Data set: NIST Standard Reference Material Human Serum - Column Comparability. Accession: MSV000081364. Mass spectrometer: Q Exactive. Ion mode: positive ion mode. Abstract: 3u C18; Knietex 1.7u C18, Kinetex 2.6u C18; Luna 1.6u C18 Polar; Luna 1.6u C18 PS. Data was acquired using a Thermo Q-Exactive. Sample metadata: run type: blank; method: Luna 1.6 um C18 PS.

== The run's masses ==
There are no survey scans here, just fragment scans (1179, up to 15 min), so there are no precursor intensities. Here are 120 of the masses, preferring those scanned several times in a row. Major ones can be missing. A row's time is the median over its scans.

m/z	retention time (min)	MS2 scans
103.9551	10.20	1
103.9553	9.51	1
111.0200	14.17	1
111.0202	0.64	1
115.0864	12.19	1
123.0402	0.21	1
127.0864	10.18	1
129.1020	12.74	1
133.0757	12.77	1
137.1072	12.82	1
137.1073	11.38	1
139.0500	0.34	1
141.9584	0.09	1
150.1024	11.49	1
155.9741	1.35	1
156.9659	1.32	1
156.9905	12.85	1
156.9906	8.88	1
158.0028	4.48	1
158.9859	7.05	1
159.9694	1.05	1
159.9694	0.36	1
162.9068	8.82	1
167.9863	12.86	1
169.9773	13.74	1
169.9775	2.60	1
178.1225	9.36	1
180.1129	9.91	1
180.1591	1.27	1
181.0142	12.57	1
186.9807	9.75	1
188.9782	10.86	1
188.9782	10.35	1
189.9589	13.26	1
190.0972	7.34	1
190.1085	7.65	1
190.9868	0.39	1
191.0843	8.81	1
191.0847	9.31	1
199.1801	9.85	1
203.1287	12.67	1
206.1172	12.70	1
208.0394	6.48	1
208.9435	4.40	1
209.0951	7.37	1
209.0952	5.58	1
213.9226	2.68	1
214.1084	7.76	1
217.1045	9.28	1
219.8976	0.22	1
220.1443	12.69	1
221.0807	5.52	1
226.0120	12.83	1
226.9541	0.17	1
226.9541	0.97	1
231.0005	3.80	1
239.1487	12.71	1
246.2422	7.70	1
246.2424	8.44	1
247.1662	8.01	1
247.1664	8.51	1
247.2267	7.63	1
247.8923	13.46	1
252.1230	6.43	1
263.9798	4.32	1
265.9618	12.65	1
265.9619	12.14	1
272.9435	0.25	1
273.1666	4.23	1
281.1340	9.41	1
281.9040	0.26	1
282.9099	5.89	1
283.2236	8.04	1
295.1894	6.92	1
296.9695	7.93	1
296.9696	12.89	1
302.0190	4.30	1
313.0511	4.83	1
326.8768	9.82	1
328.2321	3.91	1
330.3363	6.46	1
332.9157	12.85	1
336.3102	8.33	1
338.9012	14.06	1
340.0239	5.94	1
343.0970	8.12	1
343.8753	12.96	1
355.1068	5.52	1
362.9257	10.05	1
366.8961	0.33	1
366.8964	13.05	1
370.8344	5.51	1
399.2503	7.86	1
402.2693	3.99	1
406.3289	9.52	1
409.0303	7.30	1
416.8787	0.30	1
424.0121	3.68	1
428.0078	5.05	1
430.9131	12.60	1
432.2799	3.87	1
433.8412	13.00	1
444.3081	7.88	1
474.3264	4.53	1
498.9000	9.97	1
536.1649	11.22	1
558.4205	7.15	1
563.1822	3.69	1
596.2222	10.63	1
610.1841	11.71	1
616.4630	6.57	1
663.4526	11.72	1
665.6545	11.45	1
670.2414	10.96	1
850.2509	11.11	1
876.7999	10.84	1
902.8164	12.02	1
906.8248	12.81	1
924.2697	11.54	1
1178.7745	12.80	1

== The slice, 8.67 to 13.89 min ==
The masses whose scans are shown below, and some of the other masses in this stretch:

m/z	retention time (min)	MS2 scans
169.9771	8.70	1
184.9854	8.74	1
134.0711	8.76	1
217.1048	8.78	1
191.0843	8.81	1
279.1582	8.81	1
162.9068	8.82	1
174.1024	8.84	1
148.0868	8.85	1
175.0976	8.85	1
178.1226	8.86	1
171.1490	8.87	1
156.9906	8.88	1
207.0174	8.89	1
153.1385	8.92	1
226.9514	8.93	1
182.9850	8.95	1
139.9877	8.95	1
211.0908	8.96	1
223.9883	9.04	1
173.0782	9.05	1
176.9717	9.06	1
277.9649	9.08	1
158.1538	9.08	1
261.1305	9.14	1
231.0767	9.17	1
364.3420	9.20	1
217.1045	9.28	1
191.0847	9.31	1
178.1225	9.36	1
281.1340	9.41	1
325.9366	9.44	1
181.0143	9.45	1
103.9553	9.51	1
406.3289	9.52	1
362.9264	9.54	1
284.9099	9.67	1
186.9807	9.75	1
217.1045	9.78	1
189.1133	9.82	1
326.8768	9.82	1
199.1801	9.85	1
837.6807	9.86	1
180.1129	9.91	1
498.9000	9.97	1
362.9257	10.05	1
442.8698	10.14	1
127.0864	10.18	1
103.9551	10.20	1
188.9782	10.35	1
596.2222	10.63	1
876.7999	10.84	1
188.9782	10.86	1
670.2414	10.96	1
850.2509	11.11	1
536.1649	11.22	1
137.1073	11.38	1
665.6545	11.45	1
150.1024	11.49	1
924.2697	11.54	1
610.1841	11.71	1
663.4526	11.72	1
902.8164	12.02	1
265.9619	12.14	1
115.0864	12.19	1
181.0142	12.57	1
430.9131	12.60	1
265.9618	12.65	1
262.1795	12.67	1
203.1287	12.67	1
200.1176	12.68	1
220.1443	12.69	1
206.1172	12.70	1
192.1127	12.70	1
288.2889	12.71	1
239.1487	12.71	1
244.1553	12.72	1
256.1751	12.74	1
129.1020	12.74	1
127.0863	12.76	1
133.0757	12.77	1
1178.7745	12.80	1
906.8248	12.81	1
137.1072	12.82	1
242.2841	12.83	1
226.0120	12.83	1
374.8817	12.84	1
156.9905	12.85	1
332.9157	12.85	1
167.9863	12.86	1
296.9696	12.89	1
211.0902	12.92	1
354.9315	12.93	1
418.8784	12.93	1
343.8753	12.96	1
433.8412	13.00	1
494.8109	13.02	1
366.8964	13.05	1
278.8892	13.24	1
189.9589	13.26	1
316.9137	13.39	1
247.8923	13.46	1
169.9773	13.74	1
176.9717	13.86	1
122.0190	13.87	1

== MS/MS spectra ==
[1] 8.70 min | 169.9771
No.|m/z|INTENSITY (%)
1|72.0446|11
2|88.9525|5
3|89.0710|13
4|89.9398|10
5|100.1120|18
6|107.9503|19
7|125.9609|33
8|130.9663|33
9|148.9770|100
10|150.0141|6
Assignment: Likely inorganic or metal-containing ion. Estimated probability 0.80.

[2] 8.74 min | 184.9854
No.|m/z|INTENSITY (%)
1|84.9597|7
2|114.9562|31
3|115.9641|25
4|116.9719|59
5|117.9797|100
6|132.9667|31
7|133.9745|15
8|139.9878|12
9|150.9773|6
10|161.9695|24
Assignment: Likely inorganic or metal-containing ion. Estimated probability 0.80.

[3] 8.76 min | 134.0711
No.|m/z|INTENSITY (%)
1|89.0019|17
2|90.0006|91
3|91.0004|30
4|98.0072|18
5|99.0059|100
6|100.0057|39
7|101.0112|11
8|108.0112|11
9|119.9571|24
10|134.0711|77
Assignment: Ion formula C7H8N3+; adduct and structure open. This scan alone may not settle the call. Much of the strong signal is not assigned to this ion.

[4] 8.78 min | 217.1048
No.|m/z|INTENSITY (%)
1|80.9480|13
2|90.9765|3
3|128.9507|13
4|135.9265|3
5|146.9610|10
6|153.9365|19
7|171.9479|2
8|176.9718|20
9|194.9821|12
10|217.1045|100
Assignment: Likely inorganic or metal-containing ion. Estimated probability 0.80.

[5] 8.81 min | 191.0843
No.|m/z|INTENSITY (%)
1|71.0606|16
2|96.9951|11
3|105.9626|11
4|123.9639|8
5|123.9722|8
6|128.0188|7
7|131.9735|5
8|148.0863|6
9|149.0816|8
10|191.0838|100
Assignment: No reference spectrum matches. No confident formula.

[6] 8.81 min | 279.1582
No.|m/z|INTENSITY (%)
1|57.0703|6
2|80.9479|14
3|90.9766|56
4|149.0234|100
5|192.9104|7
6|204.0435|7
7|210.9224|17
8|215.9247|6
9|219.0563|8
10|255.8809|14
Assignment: Ion C16H23O4+, likely [M+H]+ of C16H22O4; structure open.

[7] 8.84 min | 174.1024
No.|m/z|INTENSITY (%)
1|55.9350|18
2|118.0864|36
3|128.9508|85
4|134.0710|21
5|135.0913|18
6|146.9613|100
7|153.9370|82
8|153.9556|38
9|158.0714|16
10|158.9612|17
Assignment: Ion formula probably C10H12N3+. This ion alone may not settle the call. Much of the strong signal is not assigned to this ion.

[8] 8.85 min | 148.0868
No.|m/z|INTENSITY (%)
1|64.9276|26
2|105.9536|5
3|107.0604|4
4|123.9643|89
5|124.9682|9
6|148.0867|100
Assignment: Ion formula probably C8H10N3+. This scan alone may not settle the call. Much of the strong signal is not assigned to this ion.

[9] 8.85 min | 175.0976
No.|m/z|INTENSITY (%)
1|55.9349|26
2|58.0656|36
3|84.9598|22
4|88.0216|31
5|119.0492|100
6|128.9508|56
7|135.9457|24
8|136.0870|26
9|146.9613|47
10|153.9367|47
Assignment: Ion formula C9H11N4+; adduct and structure open. This scan alone may not settle the call. Much of the strong signal is not assigned to this ion.

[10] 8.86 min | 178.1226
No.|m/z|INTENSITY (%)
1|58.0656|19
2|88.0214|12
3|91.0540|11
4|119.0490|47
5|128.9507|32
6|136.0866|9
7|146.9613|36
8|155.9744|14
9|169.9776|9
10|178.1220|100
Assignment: Ion formula C11H16NO+; adduct and structure open.

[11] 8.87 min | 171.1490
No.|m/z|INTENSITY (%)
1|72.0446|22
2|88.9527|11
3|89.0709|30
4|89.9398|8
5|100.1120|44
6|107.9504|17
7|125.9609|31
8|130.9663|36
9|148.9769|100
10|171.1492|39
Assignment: Ion formula probably C9H19N2O+. Much of the strong signal is not assigned to this ion.

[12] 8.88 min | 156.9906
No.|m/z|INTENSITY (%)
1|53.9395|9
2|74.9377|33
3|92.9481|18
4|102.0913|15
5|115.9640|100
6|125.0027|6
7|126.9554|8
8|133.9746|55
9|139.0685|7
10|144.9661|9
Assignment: Likely inorganic or metal-containing ion. Estimated probability 0.80.

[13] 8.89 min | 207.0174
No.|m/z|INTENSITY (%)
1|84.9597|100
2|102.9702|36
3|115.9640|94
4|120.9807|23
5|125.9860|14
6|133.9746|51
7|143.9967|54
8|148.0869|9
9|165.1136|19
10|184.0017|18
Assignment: Likely inorganic or metal-containing ion. Estimated probability 0.80.

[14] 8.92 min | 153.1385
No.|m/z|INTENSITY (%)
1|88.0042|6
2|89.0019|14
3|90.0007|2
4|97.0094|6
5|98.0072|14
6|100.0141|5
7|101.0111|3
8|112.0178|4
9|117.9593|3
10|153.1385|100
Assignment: Ion formula probably C9H17N2+. This ion alone may not settle the call.

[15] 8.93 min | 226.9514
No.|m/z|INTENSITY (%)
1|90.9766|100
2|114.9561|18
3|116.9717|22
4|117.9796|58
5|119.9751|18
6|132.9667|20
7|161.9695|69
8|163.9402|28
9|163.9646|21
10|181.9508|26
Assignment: Likely salt cluster ion. Estimated probability 0.80.

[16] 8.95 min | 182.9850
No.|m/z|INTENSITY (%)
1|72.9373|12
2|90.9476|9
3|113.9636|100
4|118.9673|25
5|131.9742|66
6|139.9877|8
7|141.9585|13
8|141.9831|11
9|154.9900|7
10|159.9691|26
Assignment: Likely inorganic or metal-containing ion. Estimated probability 0.80.

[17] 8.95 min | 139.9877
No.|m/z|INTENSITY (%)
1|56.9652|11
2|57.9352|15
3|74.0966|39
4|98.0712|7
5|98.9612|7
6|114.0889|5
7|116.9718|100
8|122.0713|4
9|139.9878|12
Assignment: Likely inorganic or metal-containing ion. This scan alone may not settle the call. Estimated probability 0.78.

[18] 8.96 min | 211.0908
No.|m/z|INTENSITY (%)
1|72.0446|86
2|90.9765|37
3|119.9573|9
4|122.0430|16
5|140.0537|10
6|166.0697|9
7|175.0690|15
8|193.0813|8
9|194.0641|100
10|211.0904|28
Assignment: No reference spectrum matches. No confident formula. Neutral losses: NH3 to 194.0641, 2 H2O to 175.0690.

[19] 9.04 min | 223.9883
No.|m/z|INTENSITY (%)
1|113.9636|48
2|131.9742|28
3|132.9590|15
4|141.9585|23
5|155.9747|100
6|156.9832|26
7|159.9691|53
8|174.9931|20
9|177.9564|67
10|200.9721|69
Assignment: Likely inorganic or metal-containing ion. Estimated probability 0.80.

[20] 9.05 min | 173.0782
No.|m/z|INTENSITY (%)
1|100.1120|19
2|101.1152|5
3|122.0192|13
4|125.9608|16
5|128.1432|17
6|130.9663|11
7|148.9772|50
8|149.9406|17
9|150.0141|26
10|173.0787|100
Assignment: Ion formula probably C6H14NaO4+. The call may need more than this one scan. Much of the strong signal is not assigned to this ion.

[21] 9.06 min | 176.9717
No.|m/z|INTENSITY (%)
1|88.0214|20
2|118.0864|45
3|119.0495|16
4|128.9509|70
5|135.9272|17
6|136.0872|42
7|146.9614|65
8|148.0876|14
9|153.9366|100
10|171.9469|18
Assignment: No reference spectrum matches. No confident formula. Neutral losses: CH2O to 146.9614.

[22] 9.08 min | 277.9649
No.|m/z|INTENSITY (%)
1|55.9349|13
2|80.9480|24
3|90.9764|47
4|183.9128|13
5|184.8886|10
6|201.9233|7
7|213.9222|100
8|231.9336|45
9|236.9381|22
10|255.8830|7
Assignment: Likely inorganic or metal-containing ion. Estimated probability 0.80.

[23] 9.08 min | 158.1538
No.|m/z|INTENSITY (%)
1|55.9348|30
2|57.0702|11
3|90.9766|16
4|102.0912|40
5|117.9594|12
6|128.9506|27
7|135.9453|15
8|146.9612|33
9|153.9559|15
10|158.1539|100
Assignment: Ion C9H20NO+, likely [M+H]+ of C9H19NO; structure open.

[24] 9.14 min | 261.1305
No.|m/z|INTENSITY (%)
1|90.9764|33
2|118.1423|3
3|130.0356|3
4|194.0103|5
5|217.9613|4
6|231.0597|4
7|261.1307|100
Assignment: Ion formula probably C10H22NaO6+. This ion alone may not settle the call.

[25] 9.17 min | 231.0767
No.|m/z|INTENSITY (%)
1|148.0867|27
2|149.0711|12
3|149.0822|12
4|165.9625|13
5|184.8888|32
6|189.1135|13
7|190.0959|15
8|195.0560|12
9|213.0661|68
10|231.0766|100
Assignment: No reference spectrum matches. No confident formula. Neutral losses: H2O to 213.0661, 2 H2O to 195.0560.

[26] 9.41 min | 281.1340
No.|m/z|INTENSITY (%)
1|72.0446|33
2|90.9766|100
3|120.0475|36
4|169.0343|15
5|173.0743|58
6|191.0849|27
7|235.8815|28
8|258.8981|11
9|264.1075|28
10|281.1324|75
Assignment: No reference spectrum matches. No confident formula. Neutral losses: NH3 to 264.1075.

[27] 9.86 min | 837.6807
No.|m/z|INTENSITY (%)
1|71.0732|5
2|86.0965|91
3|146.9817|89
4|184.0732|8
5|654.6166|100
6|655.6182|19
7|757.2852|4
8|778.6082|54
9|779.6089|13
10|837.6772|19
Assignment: Likely the lipid SM 42:1;O2 (C47H95N2O6P, [M+Na]+). Estimated probability 0.82.
Peaks:
  837.6772 C47H95N2NaO6P+ precursor
  778.6082 C44H86NNaO6P+ (loss of C3H9N)
  146.9817 C2H5NaO4P+
  86.0965 C5H12N+

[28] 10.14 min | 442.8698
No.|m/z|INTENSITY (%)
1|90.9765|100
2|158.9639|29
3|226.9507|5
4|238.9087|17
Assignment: Likely inorganic or metal-containing ion. Estimated probability 0.80.

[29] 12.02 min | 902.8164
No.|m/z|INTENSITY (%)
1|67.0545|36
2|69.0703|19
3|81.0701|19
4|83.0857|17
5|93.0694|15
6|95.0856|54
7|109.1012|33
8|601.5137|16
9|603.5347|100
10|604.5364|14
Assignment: Level 3: TG 54:3 | C57H104O6 | [M+NH4]+.
Peaks:
  603.5347 C39H71O4+
  601.5137 C39H69O4+
  109.1012 C8H13+
  95.0856 C7H11+
  93.0694 C7H9+
  83.0857 C6H11+
  81.0701 C6H9+
  69.0703 C5H9+
  67.0545 C5H7+

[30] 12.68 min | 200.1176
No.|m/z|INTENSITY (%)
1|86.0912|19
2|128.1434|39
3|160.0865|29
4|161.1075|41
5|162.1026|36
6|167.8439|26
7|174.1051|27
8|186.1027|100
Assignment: Ion formula probably C12H14N3+. Estimated probability 0.51.
Peaks:
  186.1027 C11H12N3+ (loss of CH2)
  162.1026 C9H12N3+ (loss of C3H2)
  161.1075 C10H13N2+ (loss of C2HN)
  160.0865 C9H10N3+ (loss of C3H4)

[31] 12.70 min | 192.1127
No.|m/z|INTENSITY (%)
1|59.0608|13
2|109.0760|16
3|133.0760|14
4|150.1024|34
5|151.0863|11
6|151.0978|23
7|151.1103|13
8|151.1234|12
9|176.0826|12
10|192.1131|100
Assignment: Ion formula C10H14N3O+; adduct and structure open. Estimated probability 0.98.
Peaks:
  192.1131 C10H14N3O+ precursor
  176.0826 C9H10N3O+ (loss of CH4)
  151.0863 C8H11N2O+ (loss of C2H3N)
  150.1024 C8H12N3+ (loss of C2H2O)
  133.0760 C8H9N2+ (loss of C2H5NO)
  109.0760 C6H9N2+ (loss of C4H5NO)
  59.0608 C2H7N2+ (loss of C8H7NO)

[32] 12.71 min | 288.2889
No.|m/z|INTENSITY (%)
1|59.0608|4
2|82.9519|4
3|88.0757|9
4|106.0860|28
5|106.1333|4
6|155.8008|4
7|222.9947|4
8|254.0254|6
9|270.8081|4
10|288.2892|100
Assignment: Ion formula C17H38NO2+; adduct and structure open. Estimated probability 0.97.
Peaks:
  288.2892 C17H38NO2+ precursor
  106.0860 C4H12NO2+ (loss of C13H26)
  88.0757 C4H10NO+

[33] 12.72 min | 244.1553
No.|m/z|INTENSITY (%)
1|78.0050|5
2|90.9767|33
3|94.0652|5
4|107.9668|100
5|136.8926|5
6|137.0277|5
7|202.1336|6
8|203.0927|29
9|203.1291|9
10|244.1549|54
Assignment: Ion formula probably C13H18N5+. This ion alone may not settle the call.

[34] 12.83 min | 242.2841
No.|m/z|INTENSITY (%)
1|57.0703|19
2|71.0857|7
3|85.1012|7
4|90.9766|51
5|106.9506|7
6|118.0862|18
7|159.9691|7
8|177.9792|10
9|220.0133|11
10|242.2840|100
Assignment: Ion formula C16H36N+; adduct and structure open.

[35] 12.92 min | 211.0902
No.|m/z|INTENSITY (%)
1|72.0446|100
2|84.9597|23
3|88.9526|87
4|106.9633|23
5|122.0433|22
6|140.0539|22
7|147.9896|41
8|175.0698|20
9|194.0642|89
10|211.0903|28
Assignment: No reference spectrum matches. No confident formula. Neutral losses: NH3 to 194.0642, 2 H2O to 175.0698.

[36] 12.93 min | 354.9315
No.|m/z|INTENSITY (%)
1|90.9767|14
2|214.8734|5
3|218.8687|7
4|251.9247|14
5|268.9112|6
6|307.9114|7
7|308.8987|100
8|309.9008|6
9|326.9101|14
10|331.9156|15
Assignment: Likely inorganic or metal-containing ion. Estimated probability 0.80.

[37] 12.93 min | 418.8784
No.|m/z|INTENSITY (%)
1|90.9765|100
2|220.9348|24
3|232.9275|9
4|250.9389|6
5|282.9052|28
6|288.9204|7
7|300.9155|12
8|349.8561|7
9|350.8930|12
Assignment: Likely inorganic or metal-containing ion. Estimated probability 0.80.

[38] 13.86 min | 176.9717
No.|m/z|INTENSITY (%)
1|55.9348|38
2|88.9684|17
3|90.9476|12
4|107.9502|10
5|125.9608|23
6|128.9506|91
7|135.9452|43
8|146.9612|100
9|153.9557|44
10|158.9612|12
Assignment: Likely inorganic or metal-containing ion. Estimated probability 0.80.

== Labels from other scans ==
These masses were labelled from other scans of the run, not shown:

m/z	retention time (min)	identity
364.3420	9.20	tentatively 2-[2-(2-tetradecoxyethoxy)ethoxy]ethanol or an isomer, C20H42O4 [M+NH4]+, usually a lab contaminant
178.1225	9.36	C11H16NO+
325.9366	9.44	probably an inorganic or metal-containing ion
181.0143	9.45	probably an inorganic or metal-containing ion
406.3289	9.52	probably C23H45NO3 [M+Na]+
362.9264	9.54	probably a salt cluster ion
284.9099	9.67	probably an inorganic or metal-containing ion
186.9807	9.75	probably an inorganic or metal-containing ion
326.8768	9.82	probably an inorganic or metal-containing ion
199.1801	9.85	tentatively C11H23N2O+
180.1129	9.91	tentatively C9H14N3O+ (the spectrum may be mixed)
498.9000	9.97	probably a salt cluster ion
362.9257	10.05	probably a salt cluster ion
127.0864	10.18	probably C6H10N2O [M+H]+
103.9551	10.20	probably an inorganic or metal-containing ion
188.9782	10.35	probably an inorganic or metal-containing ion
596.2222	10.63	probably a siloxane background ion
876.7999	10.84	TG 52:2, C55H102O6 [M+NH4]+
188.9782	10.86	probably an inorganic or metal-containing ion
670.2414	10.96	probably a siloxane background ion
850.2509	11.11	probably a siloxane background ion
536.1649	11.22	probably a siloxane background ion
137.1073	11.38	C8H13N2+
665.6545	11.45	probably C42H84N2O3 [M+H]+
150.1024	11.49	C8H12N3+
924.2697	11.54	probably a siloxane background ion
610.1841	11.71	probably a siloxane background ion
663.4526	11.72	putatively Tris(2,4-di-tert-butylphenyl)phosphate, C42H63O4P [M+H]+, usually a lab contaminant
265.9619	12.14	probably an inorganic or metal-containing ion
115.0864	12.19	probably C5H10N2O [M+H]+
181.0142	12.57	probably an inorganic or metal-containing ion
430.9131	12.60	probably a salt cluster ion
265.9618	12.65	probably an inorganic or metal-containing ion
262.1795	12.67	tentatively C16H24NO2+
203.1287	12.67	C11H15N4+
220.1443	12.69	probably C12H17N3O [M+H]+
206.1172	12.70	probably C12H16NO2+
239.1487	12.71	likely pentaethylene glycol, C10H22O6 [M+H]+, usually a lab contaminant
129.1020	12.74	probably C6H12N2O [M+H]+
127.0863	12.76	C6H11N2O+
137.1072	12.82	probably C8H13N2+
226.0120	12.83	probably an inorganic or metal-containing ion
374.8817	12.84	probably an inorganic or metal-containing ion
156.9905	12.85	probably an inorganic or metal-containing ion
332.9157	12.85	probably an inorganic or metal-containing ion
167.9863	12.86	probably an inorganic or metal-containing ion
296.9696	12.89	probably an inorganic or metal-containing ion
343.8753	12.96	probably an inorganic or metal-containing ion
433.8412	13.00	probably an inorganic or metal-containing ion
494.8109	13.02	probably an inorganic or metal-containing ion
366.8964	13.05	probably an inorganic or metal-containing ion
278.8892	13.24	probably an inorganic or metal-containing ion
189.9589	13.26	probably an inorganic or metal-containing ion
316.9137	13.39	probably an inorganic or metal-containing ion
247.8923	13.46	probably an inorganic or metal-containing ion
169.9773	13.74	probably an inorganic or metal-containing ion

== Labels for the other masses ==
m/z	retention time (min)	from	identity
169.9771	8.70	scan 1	probably an inorganic or metal-containing ion
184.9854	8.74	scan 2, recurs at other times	probably an inorganic or metal-containing ion (perhaps background, or a peak's tail)
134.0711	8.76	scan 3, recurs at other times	probably C7H8N3+ (the spectrum may be mixed) (perhaps background, or a peak's tail)
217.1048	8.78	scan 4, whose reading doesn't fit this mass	unlabelled
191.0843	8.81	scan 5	unlabelled
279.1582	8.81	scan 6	probably C16H22O4 [M+H]+
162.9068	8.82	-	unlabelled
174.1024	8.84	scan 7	tentatively C10H12N3+ (the spectrum may be mixed)
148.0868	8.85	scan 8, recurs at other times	tentatively C8H10N3+ (the spectrum may be mixed) (perhaps background, or a peak's tail)
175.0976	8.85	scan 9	probably C9H11N4+ (the spectrum may be mixed)
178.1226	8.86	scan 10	probably C11H16NO+
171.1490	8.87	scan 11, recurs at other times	tentatively C9H19N2O+ (the spectrum may be mixed) (perhaps background, or a peak's tail)
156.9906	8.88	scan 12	probably an inorganic or metal-containing ion
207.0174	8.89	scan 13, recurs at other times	probably an inorganic or metal-containing ion (perhaps background, or a peak's tail)
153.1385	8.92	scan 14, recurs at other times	tentatively C9H17N2+ (perhaps background, or a peak's tail)
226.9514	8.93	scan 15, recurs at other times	probably a salt cluster ion (perhaps background, or a peak's tail)
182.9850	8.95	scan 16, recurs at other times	probably an inorganic or metal-containing ion (perhaps background, or a peak's tail)
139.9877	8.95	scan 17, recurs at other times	probably an inorganic or metal-containing ion (perhaps background, or a peak's tail)
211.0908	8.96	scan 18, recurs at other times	unlabelled (perhaps background, or a peak's tail)
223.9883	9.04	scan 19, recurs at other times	probably an inorganic or metal-containing ion (perhaps background, or a peak's tail)
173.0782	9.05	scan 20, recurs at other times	tentatively C6H14NaO4+ (the spectrum may be mixed) (perhaps background, or a peak's tail)
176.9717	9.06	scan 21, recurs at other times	unlabelled (perhaps background, or a peak's tail)
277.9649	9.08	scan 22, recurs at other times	probably an inorganic or metal-containing ion (perhaps background, or a peak's tail)
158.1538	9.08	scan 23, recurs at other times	probably C9H19NO [M+H]+ (perhaps background, or a peak's tail)
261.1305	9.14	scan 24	tentatively C10H22NaO6+
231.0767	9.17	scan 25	unlabelled
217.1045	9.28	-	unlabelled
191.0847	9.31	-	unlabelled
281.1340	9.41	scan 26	unlabelled
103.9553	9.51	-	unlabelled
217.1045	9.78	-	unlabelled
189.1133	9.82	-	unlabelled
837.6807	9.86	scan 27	likely SM 42:1;O2, C47H95N2O6P [M+Na]+
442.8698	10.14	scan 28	probably an inorganic or metal-containing ion
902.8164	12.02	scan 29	TG 54:3, C57H104O6 [M+NH4]+
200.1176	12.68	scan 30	tentatively C12H14N3+
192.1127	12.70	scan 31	C10H14N3O+
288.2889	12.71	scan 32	C17H38NO2+
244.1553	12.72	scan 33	tentatively C13H18N5+
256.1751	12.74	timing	probably [M+NH4]+ of the molecule that gives 239.1487 (likely pentaethylene glycol), usually a lab contaminant
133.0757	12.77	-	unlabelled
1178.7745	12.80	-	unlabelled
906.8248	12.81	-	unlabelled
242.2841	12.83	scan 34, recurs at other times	probably C16H36N+ (perhaps background, or a peak's tail)
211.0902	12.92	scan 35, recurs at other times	unlabelled (perhaps background, or a peak's tail)
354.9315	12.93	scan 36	probably an inorganic or metal-containing ion
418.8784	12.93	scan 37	probably an inorganic or metal-containing ion
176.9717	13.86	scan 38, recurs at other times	probably an inorganic or metal-containing ion (perhaps background, or a peak's tail)
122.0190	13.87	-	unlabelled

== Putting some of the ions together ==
- At 12.71 min, 2 masses probably come from one molecule, likely pentaethylene glycol (C10H22O6), usually a lab contaminant: 239.1487 [M+H]+ and 256.1751 [M+NH4]+.